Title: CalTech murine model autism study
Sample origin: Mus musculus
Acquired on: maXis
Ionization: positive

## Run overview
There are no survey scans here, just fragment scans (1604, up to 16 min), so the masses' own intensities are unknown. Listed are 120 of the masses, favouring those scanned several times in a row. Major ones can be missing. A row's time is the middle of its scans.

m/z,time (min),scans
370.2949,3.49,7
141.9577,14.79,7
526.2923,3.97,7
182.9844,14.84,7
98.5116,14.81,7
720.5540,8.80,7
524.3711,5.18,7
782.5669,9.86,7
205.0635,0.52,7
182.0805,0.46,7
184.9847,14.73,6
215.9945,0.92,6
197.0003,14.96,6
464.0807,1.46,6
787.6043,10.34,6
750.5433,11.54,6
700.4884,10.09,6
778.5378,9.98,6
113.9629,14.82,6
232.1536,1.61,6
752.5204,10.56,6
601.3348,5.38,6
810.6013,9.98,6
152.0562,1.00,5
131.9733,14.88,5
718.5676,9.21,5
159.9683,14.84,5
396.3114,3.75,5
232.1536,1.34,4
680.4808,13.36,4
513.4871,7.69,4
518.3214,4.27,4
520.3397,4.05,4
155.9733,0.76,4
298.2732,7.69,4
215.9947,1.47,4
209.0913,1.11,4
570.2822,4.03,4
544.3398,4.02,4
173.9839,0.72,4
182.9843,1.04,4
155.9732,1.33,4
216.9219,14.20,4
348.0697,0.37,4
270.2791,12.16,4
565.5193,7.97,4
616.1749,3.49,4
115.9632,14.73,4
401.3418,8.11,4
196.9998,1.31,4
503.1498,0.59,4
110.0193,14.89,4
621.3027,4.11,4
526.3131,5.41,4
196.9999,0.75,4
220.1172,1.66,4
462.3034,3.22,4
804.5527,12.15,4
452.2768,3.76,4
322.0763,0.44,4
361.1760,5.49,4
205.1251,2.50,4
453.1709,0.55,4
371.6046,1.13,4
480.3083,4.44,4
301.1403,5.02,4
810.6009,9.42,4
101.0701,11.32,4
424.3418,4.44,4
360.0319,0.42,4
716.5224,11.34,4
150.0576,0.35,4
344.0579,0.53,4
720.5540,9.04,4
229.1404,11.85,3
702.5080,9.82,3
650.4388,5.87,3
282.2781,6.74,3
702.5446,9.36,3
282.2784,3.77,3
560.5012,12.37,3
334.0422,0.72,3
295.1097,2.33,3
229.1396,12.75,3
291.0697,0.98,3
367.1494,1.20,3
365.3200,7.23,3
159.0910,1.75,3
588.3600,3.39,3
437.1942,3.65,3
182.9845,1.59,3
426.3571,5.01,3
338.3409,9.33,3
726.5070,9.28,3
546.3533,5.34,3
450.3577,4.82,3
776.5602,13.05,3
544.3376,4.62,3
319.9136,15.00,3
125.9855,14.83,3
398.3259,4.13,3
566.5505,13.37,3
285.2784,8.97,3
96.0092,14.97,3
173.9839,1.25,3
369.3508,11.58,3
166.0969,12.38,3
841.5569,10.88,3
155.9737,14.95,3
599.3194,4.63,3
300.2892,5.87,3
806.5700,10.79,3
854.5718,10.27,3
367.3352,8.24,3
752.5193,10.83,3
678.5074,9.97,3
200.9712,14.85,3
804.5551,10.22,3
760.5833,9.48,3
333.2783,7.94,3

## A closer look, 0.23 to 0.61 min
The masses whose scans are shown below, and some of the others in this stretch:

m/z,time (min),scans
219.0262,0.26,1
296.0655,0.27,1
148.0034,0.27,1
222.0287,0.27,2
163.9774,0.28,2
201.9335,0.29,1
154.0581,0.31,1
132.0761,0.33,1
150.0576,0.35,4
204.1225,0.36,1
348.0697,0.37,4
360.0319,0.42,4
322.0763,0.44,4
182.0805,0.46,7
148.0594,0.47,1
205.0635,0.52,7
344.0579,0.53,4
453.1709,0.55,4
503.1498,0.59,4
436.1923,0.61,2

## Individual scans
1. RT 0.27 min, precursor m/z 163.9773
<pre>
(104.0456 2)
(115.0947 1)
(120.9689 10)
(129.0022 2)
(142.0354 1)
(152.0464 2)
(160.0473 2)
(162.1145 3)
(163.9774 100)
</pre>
Tentative composition C2H7KNO3S+. Another ion of the same compound would help confirm this.

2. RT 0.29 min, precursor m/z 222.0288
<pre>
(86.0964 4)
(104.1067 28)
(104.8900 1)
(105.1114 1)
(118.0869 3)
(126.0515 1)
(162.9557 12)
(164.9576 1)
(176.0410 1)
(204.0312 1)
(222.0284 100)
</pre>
[M+K]+ of C5H14NO4P, probably Phosphocholine, C[N+](C)(C)CCOP(=O)([O-])O. Class: Organic phosphoric acids and derivatives.
Fragment ions:
m/z 222.0284 C5H14KNO4P+ (precursor)
m/z 162.9557 C2H5KO4P+
m/z 104.1067 C5H14NO+ choline
m/z 86.0964 C5H12N+
Ranked candidates for C5H14NO4P [M+K]+:
0.78 Phosphocholine, C[N+](C)(C)CCOP(=O)([O-])O
0.22 other

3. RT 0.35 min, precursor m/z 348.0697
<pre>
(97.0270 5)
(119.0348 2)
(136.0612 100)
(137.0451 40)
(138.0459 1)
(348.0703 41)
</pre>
[M+H]+ of C10H14N5O7P, probably adenosine 5'-monophosphate, Nc1ncnc2c1ncn2C1OC(COP(=O)(O)O)C(O)C1O. Class: Purine nucleotides.
Fragment ions:
m/z 348.0703 C10H15N5O7P+ (precursor)
m/z 137.0451 C5H5N4O+
m/z 136.0612 C5H6N5+ protonated adenine
Ranked candidates for C10H14N5O7P [M+H]+:
0.81 adenosine 5'-monophosphate, Nc1ncnc2c1ncn2C1OC(COP(=O)(O)O)C(O)C1O
0.03 3'-AMP, Nc1ncnc2c1ncn2C1OC(CO)C(OP(=O)(O)O)C1O
0.16 other

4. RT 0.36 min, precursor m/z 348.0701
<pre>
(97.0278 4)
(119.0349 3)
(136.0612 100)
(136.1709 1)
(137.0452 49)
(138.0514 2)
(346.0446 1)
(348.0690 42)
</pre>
[M+H]+ of C10H14N5O7P, probably adenosine 5'-monophosphate, Nc1ncnc2c1ncn2C1OC(COP(=O)(O)O)C(O)C1O. Class: Purine nucleotides.
Fragment ions:
m/z 348.0690 C10H15N5O7P+ (precursor)
m/z 137.0452 C5H5N4O+
m/z 136.0612 C5H6N5+ protonated adenine
Ranked candidates for C10H14N5O7P [M+H]+:
0.81 adenosine 5'-monophosphate, Nc1ncnc2c1ncn2C1OC(COP(=O)(O)O)C(O)C1O
0.03 3'-AMP, Nc1ncnc2c1ncn2C1OC(CO)C(OP(=O)(O)O)C1O
0.16 other

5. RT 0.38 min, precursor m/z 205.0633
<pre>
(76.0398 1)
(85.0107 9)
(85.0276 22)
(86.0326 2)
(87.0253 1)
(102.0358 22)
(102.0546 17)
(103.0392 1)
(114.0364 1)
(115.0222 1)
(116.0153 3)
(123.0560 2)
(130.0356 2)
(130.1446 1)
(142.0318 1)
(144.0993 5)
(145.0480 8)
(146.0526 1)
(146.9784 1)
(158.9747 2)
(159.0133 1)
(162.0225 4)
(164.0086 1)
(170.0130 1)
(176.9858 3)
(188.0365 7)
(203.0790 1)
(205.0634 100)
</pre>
Ion C7H13N2O3S+, likely [M+H]+ of C7H12N2O3S; structure open. Class: Carboxylic acids and derivatives.
Fragment ions:
m/z 205.0634 C7H13N2O3S+ (precursor)
m/z 188.0365 C7H10NO3S+
m/z 142.0318 C6H8NOS+
m/z 116.0153 C4H6NOS+
m/z 114.0364 C5H8NS+
m/z 102.0546 C4H8NO2+
m/z 102.0358 C4H8NS+
m/z 87.0253 C4H7S+
m/z 85.0276 C4H5O2+
m/z 85.0107 C4H5S+
m/z 76.0398 C2H6NO2+
Ranked candidates for C7H12N2O3S [M+H]+:
0.32 2-[(2-methyl-1,3-thiazolidine-4-carbonyl)amino]acetic acid, CC1NC(C(=O)NCC(=O)O)CS1
0.68 other

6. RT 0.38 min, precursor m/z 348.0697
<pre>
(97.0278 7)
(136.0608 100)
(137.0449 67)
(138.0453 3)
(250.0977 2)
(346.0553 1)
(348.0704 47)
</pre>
[M+H]+ of C10H14N5O7P, probably adenosine 5'-monophosphate, Nc1ncnc2c1ncn2C1OC(COP(=O)(O)O)C(O)C1O.
Fragment ions:
m/z 348.0704 C10H15N5O7P+ (precursor)
m/z 137.0449 C5H5N4O+
m/z 97.0278 C5H5O2+
Ranked candidates for C10H14N5O7P [M+H]+:
0.80 adenosine 5'-monophosphate, Nc1ncnc2c1ncn2C1OC(COP(=O)(O)O)C(O)C1O
0.03 3'-AMP, Nc1ncnc2c1ncn2C1OC(CO)C(OP(=O)(O)O)C1O
0.17 other

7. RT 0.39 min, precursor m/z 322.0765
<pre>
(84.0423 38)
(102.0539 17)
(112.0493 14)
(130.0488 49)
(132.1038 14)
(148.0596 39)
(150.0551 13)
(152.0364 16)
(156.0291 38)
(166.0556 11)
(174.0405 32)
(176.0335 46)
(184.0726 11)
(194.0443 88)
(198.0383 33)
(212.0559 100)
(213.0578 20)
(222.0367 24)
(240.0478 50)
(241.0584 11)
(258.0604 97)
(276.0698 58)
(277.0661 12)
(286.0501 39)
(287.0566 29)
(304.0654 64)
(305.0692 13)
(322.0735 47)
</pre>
Ion C11H16NO10+, likely [M+H]+ of C11H15NO10; structure open. Class: Carboxylic acids and derivatives.
Fragment ions:
m/z 322.0735 C11H16NO10+ (precursor)
m/z 304.0654 C11H14NO9+
m/z 276.0698 C10H14NO8+
m/z 258.0604 C10H12NO7+
m/z 241.0584 C10H11NO6+•
m/z 240.0478 C10H10NO6+
m/z 198.0383 C8H8NO5+
m/z 194.0443 C9H8NO4+
m/z 176.0335 C9H6NO3+
m/z 156.0291 C6H6NO4+
m/z 150.0551 C8H8NO2+
m/z 148.0596 C5H10NO4+
m/z 130.0488 C5H8NO3+
m/z 102.0539 C4H8NO2+
Ranked candidates for C11H15NO10 [M+H]+:
0.19 O=C(O)CCC(NC(=O)CC(O)(CC(=O)O)C(=O)O)C(=O)O
0.06 O=C(O)CCC(NC(=O)C(O)(CC(=O)O)CC(=O)O)C(=O)O
0.75 other

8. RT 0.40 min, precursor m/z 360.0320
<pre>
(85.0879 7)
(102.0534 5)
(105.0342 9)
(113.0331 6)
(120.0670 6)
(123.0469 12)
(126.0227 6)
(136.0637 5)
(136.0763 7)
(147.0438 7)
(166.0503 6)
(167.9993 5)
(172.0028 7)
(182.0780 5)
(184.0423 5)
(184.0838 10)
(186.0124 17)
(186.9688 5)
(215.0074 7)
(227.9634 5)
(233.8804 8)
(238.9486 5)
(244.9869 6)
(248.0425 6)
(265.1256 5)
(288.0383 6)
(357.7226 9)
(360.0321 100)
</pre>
Appears at about the same time as scan 7, and the two masses fit one molecule, C11H15NO10, as [M+H]+ there and [M+K]+ here. So this ion is probably C11H15KNO10+.

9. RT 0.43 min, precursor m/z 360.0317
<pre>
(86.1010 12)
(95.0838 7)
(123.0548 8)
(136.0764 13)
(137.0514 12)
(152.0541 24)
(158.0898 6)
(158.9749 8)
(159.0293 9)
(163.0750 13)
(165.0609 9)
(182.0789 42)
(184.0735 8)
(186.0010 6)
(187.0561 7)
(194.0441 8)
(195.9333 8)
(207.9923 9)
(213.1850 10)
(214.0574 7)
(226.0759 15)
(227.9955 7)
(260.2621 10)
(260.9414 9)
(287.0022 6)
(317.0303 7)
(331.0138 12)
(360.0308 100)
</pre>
Appears at about the same time as scan 7, and together they fit one molecule, C11H15NO10, as [M+H]+ there and [M+K]+ here. That would make the ion C11H15KNO10+.

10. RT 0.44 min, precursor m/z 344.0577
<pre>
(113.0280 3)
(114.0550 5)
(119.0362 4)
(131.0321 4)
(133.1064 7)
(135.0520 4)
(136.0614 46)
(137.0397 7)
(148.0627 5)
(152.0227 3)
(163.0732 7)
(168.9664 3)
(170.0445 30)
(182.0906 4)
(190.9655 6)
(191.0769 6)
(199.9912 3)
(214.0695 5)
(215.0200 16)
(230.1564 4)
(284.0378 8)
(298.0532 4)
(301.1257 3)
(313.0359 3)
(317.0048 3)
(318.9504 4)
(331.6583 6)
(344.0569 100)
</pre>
Tentative composition C11H15NNaO10+. This scan alone may not settle the call.

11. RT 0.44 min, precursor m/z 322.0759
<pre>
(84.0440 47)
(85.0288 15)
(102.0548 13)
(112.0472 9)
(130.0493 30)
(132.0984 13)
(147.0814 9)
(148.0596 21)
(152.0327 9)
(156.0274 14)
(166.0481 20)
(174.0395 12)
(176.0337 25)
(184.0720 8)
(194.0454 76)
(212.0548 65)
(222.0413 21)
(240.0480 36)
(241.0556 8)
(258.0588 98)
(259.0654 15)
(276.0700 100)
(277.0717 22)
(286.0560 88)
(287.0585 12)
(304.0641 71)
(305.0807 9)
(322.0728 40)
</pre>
Composition C11H16NO10+; not identified further.
Fragment ions:
m/z 322.0728 C11H16NO10+ (precursor)
m/z 304.0641 C11H14NO9+
m/z 286.0560 C11H12NO8+
m/z 276.0700 C10H14NO8+
m/z 258.0588 C10H12NO7+
m/z 241.0556 C7H13O9+
m/z 240.0480 C10H10NO6+
m/z 212.0548 C9H10NO5+
m/z 176.0337 C9H6NO3+
m/z 174.0395 C6H8NO5+
m/z 166.0481 C8H8NO3+
m/z 152.0327 C7H6NO3+
m/z 148.0596 C5H10NO4+
m/z 130.0493 C5H8NO3+
m/z 102.0548 C4H8NO2+
m/z 85.0288 C4H5O2+
m/z 84.0440 C4H6NO+

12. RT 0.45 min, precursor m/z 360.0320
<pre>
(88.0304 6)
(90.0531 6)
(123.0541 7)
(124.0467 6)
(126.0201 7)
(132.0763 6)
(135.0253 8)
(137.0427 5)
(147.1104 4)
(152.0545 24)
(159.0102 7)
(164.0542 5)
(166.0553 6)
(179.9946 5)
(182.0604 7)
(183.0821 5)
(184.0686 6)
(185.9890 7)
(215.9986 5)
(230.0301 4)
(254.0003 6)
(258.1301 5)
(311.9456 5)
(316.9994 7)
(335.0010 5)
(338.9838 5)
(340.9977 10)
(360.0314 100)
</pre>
Elutes with scan 7, and together they fit one molecule, C11H15NO10, as [M+H]+ there and [M+K]+ here. The ion is then C11H15KNO10+.

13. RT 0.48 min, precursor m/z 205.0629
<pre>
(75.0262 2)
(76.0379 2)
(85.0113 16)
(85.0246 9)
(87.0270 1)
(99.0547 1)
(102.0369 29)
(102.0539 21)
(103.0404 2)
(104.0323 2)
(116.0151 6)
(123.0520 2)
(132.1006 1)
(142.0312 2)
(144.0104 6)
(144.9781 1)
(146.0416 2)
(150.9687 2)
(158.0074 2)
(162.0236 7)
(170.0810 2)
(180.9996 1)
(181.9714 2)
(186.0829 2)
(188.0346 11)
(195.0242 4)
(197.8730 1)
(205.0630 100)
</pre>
Ion C7H13N2O3S+, likely [M+H]+ of C7H12N2O3S; structure open. Class: Carboxylic acids and derivatives. This scan alone may not settle the call.
Fragment ions:
m/z 205.0630 C7H13N2O3S+ (precursor)
m/z 144.0104 C5H6NO2S+
m/z 142.0312 C6H8NOS+
m/z 116.0151 C4H6NOS+
m/z 102.0539 C4H8NO2+
m/z 102.0369 C4H8NS+
m/z 99.0547 C4H7N2O+
m/z 75.0262 C3H7S+
Ranked candidates for C7H12N2O3S [M+H]+:
0.29 2-[(2-methyl-1,3-thiazolidine-4-carbonyl)amino]acetic acid, CC1NC(C(=O)NCC(=O)O)CS1
0.71 other

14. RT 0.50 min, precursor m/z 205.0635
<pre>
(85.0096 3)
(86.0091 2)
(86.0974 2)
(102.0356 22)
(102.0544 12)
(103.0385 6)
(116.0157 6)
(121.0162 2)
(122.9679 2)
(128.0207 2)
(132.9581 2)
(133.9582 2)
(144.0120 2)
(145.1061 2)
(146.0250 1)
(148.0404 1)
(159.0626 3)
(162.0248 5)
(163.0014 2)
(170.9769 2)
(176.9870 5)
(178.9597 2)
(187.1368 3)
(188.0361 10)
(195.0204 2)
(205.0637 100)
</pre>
Composition C7H13N2O3S+; not identified further. This scan alone may not settle the call.

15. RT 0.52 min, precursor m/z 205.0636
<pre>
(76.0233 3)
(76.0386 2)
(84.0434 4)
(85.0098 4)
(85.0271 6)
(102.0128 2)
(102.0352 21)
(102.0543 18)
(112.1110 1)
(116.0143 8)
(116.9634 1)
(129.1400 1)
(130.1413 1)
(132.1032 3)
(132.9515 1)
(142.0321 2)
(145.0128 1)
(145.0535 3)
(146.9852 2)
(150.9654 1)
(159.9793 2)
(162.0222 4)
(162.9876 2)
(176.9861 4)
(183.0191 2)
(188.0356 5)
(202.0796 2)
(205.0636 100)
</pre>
Ion C7H13N2O3S+, likely [M+H]+ of C7H12N2O3S; structure open.

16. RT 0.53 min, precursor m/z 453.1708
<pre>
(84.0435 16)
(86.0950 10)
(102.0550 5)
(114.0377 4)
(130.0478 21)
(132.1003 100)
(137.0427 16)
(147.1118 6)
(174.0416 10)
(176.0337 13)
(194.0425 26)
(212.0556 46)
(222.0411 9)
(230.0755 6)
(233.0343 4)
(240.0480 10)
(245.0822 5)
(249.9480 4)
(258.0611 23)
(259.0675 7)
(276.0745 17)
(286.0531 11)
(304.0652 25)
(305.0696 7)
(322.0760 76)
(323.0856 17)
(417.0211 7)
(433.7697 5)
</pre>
Low-mass fragments fit 147.1118 C6H15N2O2+, 86.0950 C5H12N+, 84.0435 C4H6NO+. Formula: undetermined. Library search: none.

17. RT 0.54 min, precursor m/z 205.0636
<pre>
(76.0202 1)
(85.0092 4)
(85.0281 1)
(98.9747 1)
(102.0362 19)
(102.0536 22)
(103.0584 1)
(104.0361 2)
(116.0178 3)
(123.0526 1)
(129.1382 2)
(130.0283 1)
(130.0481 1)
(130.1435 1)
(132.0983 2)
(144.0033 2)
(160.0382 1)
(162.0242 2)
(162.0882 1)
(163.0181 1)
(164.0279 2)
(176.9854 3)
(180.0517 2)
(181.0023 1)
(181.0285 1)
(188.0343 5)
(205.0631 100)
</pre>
Ion C7H13N2O3S+, likely [M+H]+ of C7H12N2O3S; structure open. Class: Carboxylic acids and derivatives. This scan alone may not settle the call.
Fragment ions:
m/z 205.0631 C7H13N2O3S+ (precursor)
m/z 102.0536 C4H8NO2+
m/z 102.0362 C4H8NS+
m/z 85.0281 C4H5O2+
m/z 76.0202 C2H6NS+
Ranked candidates for C7H12N2O3S [M+H]+:
0.29 2-[(2-methyl-1,3-thiazolidine-4-carbonyl)amino]acetic acid, CC1NC(C(=O)NCC(=O)O)CS1
0.71 other

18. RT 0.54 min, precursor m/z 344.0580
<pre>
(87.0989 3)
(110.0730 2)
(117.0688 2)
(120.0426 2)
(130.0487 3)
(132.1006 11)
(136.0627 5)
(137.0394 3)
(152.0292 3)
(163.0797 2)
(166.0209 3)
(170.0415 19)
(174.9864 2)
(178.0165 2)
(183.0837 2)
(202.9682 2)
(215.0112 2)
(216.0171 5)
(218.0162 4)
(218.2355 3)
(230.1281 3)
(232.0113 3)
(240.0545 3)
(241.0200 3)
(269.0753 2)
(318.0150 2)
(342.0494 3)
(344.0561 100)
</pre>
Tentative composition C11H15NNaO10+. This scan alone may not settle the call.

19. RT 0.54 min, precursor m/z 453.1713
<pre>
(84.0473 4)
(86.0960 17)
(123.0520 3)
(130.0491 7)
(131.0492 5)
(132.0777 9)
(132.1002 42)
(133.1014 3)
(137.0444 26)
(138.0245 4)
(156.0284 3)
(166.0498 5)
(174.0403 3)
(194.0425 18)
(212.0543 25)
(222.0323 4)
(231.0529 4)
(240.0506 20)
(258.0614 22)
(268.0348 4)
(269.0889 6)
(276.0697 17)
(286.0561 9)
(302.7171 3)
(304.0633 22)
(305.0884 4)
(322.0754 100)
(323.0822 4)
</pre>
Low-mass fragments fit 130.0491 C5H8NO3+, 86.0960 C5H12N+. Formula: undetermined. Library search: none.

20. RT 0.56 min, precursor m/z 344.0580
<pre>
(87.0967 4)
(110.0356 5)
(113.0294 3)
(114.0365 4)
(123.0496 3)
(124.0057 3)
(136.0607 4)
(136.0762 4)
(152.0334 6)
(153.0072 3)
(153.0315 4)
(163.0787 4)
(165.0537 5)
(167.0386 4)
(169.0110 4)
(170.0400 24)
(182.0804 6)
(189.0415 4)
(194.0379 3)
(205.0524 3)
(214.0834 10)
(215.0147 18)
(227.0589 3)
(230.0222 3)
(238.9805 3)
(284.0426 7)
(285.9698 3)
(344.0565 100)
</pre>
Tentative composition C11H15NNaO10+. This scan alone may not settle the call.

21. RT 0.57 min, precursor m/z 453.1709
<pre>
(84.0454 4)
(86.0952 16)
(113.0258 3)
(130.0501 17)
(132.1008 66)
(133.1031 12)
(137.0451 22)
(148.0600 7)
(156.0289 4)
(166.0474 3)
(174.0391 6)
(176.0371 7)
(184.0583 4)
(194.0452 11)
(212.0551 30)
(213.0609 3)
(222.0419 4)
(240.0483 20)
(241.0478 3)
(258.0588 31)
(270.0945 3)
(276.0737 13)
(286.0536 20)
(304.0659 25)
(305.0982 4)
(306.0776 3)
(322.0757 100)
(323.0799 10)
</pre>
Low-mass fragments fit 130.0501 C5H8NO3+, 86.0952 C5H12N+. Formula: undetermined. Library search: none.

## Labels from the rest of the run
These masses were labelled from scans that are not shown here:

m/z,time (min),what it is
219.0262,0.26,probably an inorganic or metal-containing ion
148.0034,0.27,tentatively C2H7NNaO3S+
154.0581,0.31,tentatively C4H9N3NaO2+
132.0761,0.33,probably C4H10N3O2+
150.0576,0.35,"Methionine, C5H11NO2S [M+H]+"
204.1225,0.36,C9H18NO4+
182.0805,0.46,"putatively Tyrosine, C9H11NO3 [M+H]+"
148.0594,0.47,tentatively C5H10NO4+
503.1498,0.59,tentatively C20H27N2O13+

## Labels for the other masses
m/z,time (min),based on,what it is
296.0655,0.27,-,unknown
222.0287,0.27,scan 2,"likely Phosphocholine, C5H14NO4P [M+K]+"
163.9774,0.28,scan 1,tentatively C2H7KNO3S+
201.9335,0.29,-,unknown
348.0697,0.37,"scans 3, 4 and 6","likely adenosine 5'-monophosphate, C10H14N5O7P [M+H]+"
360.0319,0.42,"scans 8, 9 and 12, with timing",probably [M+K]+ of the molecule that gives 322.0763 (C11H15NO10)
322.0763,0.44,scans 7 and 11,probably C11H15NO10 [M+H]+
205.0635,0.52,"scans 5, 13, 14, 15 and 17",probably C7H12N2O3S [M+H]+
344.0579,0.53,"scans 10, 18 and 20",tentatively C11H15NNaO10+
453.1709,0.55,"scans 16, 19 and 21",unknown
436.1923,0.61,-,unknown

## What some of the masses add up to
- At 0.44 min, 2 masses probably come from one molecule, C11H15NO10: 322.0763 [M+H]+ and 360.0319 [M+K]+.